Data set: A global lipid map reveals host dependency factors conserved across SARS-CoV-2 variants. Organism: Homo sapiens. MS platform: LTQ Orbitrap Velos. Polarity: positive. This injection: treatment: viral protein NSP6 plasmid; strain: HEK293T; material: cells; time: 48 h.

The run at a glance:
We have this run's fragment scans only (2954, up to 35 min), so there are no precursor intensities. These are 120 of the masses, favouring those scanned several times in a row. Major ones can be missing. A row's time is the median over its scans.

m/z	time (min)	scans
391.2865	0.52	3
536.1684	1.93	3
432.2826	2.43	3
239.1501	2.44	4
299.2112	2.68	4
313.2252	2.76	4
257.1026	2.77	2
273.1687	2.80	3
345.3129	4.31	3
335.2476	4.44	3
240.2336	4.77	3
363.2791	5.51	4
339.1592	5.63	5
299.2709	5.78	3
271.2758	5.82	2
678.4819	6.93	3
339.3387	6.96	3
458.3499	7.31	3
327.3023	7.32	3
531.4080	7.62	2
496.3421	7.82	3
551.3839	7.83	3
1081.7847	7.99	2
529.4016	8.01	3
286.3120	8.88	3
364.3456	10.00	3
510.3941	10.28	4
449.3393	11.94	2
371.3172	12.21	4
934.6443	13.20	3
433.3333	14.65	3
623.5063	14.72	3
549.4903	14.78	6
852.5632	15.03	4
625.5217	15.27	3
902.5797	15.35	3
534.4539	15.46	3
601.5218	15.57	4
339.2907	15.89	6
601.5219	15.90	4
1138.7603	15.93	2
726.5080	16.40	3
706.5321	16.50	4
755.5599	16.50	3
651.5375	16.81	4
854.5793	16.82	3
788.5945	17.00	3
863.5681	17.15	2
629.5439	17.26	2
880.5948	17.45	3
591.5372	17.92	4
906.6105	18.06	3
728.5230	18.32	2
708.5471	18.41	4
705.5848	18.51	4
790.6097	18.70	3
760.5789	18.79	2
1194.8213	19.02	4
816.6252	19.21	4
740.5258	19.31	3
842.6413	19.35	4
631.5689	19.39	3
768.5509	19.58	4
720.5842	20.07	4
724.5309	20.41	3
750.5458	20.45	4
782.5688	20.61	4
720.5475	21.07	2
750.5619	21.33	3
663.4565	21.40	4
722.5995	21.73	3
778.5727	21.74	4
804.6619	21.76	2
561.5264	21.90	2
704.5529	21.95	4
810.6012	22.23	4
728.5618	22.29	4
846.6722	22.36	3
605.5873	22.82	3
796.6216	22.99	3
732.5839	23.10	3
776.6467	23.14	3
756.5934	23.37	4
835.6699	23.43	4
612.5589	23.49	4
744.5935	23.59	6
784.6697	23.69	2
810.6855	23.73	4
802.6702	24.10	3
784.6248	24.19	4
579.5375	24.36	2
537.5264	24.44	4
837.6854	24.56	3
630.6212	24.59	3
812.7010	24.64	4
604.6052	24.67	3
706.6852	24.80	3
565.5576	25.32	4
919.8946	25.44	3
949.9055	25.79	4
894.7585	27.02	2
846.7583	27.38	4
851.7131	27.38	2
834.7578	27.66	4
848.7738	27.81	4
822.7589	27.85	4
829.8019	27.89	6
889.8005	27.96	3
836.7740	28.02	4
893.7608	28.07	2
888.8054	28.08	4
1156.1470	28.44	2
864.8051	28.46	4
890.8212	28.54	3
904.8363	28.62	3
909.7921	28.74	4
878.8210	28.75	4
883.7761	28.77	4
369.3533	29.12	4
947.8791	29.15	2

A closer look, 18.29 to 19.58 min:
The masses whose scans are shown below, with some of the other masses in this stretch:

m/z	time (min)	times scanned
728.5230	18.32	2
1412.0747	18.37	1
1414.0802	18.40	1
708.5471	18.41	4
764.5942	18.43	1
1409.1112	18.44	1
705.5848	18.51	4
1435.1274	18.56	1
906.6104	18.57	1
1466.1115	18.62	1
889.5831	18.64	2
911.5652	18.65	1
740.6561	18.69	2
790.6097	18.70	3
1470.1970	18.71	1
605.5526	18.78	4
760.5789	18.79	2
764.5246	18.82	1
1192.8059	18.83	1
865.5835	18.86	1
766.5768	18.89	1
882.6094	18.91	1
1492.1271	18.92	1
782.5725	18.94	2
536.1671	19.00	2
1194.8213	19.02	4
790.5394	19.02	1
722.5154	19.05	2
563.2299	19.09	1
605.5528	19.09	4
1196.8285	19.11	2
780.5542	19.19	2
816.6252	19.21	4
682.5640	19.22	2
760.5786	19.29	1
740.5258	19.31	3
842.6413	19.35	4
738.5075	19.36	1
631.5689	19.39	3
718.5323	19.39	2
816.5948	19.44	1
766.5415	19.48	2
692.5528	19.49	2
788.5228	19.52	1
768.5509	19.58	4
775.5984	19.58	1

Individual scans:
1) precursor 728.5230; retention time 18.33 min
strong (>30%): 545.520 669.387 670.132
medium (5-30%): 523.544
Ion formula C38H76NNaO8P+; adduct and structure open. This scan alone may not settle the call. Much of the strong signal is not assigned to this ion.

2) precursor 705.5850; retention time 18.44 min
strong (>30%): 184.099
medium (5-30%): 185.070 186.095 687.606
Ion formula probably C47H77O4+. This scan alone may not settle the call. Much of the strong signal is not assigned to this ion.

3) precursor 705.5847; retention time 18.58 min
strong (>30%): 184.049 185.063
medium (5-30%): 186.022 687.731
Ion formula probably C47H77O4+. This scan alone may not settle the call. Much of the strong signal is not assigned to this ion.

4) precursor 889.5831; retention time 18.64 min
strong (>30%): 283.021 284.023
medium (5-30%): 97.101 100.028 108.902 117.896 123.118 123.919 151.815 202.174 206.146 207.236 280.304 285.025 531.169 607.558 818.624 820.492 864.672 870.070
Ion formula probably C47H86O13P+. This scan alone may not settle the call.

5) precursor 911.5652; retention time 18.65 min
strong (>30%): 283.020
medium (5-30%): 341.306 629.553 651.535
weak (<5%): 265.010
Lipid PI 38:3 (C47H85O13P, [M+Na]+); chains and positions are not fixed. Estimated probability 0.96.
Assigned peaks: 283.020 C6H13NaO9P+; 341.306 C21H41O3+; 629.553 C41H73O4+

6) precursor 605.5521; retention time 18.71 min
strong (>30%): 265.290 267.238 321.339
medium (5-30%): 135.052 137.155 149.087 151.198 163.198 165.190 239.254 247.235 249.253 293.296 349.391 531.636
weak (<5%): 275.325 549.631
Ion formula probably C39H73O4+. This scan alone may not settle the call. Much of the strong signal is not assigned to this ion.

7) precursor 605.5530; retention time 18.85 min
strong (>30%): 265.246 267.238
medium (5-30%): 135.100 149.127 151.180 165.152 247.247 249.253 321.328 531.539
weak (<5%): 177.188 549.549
Ion formula C39H73O4+; adduct and structure open. This scan alone may not settle the call. Much of the strong signal is not assigned to this ion.

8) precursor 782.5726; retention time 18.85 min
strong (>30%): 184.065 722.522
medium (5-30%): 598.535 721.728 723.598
Ion formula probably C44H81NO8P+. Estimated probability 0.80. Class: Glycerophospholipids.
Assigned peaks: 598.535 C36H73NO3P+ (loss of C8H8O5)

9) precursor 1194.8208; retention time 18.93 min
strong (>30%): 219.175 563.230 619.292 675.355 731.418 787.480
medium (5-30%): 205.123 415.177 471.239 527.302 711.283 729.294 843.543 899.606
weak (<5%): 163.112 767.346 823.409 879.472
Ion formula probably C73H112NO12+. Estimated probability 0.35.
Assigned peaks: 205.123 C13H17O2+; 219.175 C15H23O+; 415.177 C23H27O7+; 471.239 C27H35O7+; 675.355 C40H51O9+; 729.294 C41H45O12+; 731.418 C44H59O9+; 787.480 C48H67O9+; 843.543 C52H75O9+; 899.606 C56H83O9+

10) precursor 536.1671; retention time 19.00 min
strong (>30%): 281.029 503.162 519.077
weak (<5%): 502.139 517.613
Reads as siloxane background ion. This scan alone may not settle the call. Estimated probability 0.93.

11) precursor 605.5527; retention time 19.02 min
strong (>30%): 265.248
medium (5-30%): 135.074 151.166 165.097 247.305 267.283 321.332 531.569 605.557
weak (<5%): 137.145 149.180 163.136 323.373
Ion formula probably C39H73O4+. This scan alone may not settle the call. Much of the strong signal is not assigned to this ion.

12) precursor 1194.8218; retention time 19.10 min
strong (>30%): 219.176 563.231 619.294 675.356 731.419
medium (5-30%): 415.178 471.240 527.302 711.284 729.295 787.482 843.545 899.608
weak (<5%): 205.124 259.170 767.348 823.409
Ion formula probably C73H112NO12+. Estimated probability 0.35.
Assigned peaks: 205.124 C13H17O2+; 219.176 C15H23O+; 415.178 C23H27O7+; 471.240 C27H35O7+; 675.356 C40H51O9+; 729.295 C41H45O12+; 731.419 C44H59O9+; 787.482 C48H67O9+; 843.545 C52H75O9+; 899.608 C56H83O9+

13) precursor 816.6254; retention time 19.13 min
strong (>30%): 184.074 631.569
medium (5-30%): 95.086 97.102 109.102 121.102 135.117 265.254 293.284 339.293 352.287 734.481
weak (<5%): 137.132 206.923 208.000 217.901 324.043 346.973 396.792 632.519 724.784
By mass alone: 135.117 C10H15+, 121.102 C9H13+, 109.102 C8H13+, 97.102 C7H13+, 95.086 C7H11+.

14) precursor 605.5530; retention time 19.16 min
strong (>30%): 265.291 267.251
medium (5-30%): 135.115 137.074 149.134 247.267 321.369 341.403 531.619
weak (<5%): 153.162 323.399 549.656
Ion formula probably C39H73O4+. Estimated probability 0.88.
Assigned peaks: 149.134 C11H17+; 265.291 C19H37+

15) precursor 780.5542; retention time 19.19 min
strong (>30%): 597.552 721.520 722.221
C42H80NNaO8P+; most likely C42H80NO8P as [M+Na]+. No structure assigned. This scan alone may not settle the call. Estimated probability 0.78.

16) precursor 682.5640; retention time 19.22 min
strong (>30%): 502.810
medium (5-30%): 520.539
Reads as inorganic or metal-containing ion. Estimated probability 0.65.

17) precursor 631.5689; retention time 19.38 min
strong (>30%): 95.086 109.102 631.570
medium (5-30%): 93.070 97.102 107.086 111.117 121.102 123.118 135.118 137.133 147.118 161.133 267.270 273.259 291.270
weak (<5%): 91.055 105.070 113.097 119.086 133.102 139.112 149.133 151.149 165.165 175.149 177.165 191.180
C41H75O4+; most likely C41H76O5 as [M+H-H2O]+. No structure assigned. Estimated probability 0.88.
Assigned peaks: 91.055 C7H7+; 93.070 C7H9+; 95.086 C7H11+; 97.102 C7H13+; 105.070 C8H9+; 107.086 C8H11+; 109.102 C8H13+; 111.117 C8H15+; 113.097 C7H13O+; 119.086 C9H11+; 121.102 C9H13+; 123.118 C9H15+; 133.102 C10H13+; 135.118 C10H15+; 137.133 C10H17+; 139.112 C9H15O+; 147.118 C11H15+; 149.133 C11H17+; 151.149 C11H19+; 161.133 C12H17+; 165.165 C12H21+; 175.149 C13H19+; 177.165 C13H21+; 191.180 C14H23+; 267.270 C18H35O+; 273.259 C20H33+; 291.270 C20H35O+; 631.570 precursor

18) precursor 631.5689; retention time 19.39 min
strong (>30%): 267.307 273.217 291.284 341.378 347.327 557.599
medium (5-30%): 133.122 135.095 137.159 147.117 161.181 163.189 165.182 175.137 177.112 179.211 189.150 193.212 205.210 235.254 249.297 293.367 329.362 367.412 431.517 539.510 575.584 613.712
Ion formula probably C41H75O4+. This scan alone may not settle the call. Much of the strong signal is not assigned to this ion.

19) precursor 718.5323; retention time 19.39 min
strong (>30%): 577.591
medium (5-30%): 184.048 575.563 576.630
Ion formula probably C39H75NO8P+. The selected precursor is its M+2 isotope peak.

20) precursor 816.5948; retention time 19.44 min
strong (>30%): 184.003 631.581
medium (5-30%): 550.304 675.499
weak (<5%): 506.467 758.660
Ion formula probably C48H83NO7P+. This scan alone may not settle the call. Estimated probability 0.69.

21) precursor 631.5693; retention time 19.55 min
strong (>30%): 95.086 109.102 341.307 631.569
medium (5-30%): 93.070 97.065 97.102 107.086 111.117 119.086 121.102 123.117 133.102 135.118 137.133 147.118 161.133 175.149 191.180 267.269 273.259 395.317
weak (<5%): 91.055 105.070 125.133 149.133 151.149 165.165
C41H75O4+; most likely C41H76O5 as [M+H-H2O]+. No structure assigned. Estimated probability 0.91. Class: Glycerolipids.
Assigned peaks: 91.055 C7H7+; 93.070 C7H9+; 95.086 C7H11+; 97.065 C6H9O+; 97.102 C7H13+; 105.070 C8H9+; 107.086 C8H11+; 109.102 C8H13+; 111.117 C8H15+; 119.086 C9H11+; 121.102 C9H13+; 123.117 C9H15+; 133.102 C10H13+; 135.118 C10H15+; 137.133 C10H17+; 147.118 C11H15+; 149.133 C11H17+; 151.149 C11H19+; 161.133 C12H17+; 175.149 C13H19+; 191.180 C14H23+; 267.269 C18H35O+; 273.259 C20H33+; 341.307 C21H41O3+; 395.317 C24H43O4+; 631.569 precursor

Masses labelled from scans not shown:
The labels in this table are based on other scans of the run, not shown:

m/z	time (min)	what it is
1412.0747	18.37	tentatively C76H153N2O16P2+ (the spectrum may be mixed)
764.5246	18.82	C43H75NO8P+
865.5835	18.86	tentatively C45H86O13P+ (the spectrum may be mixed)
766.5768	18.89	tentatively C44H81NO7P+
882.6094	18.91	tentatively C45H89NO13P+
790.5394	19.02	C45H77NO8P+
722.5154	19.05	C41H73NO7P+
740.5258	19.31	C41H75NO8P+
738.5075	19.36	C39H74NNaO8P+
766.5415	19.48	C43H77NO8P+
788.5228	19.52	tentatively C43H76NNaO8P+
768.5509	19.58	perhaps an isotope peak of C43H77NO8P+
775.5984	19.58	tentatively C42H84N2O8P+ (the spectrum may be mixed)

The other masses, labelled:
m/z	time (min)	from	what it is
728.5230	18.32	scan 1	probably C38H76NNaO8P+ (the spectrum may be mixed)
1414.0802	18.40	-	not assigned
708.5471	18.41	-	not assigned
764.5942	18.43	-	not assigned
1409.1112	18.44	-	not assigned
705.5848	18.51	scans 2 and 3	tentatively C47H77O4+ (the spectrum may be mixed)
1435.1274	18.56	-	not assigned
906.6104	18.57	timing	probably [M+NH4]+ of the molecule that gives 911.5652 (PI 38:3)
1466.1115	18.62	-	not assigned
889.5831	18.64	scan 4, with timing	probably [M+H]+ of the molecule that gives 911.5652 (PI 38:3)
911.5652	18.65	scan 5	PI 38:3, C47H85O13P [M+Na]+
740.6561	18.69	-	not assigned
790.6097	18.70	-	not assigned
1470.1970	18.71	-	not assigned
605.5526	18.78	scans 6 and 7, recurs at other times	tentatively C39H73O4+ (the spectrum may be mixed) (perhaps background, or a peak's tail)
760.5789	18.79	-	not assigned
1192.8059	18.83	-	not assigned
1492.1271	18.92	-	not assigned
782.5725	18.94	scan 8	tentatively C44H81NO8P+
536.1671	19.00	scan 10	probably a siloxane background ion
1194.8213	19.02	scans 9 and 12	tentatively C73H112NO12+
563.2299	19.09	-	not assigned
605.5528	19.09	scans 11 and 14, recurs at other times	tentatively C39H73O4+ (the spectrum may be mixed) (perhaps background, or a peak's tail)
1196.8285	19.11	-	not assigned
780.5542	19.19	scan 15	probably C42H80NO8P [M+Na]+
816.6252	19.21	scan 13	not assigned
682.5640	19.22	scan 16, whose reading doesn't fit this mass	not assigned
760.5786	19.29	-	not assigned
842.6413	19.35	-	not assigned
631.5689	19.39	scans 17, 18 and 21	probably C41H76O5 [M+H-H2O]+
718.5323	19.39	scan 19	perhaps an isotope peak of C39H75NO8P+
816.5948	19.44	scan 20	tentatively C48H83NO7P+
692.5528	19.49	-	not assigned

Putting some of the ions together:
- At 18.65 min, 3 masses probably come from one molecule, PI 38:3 (C47H85O13P): 911.5652 [M+Na]+, 889.5831 [M+H]+ and 906.6104 [M+NH4]+.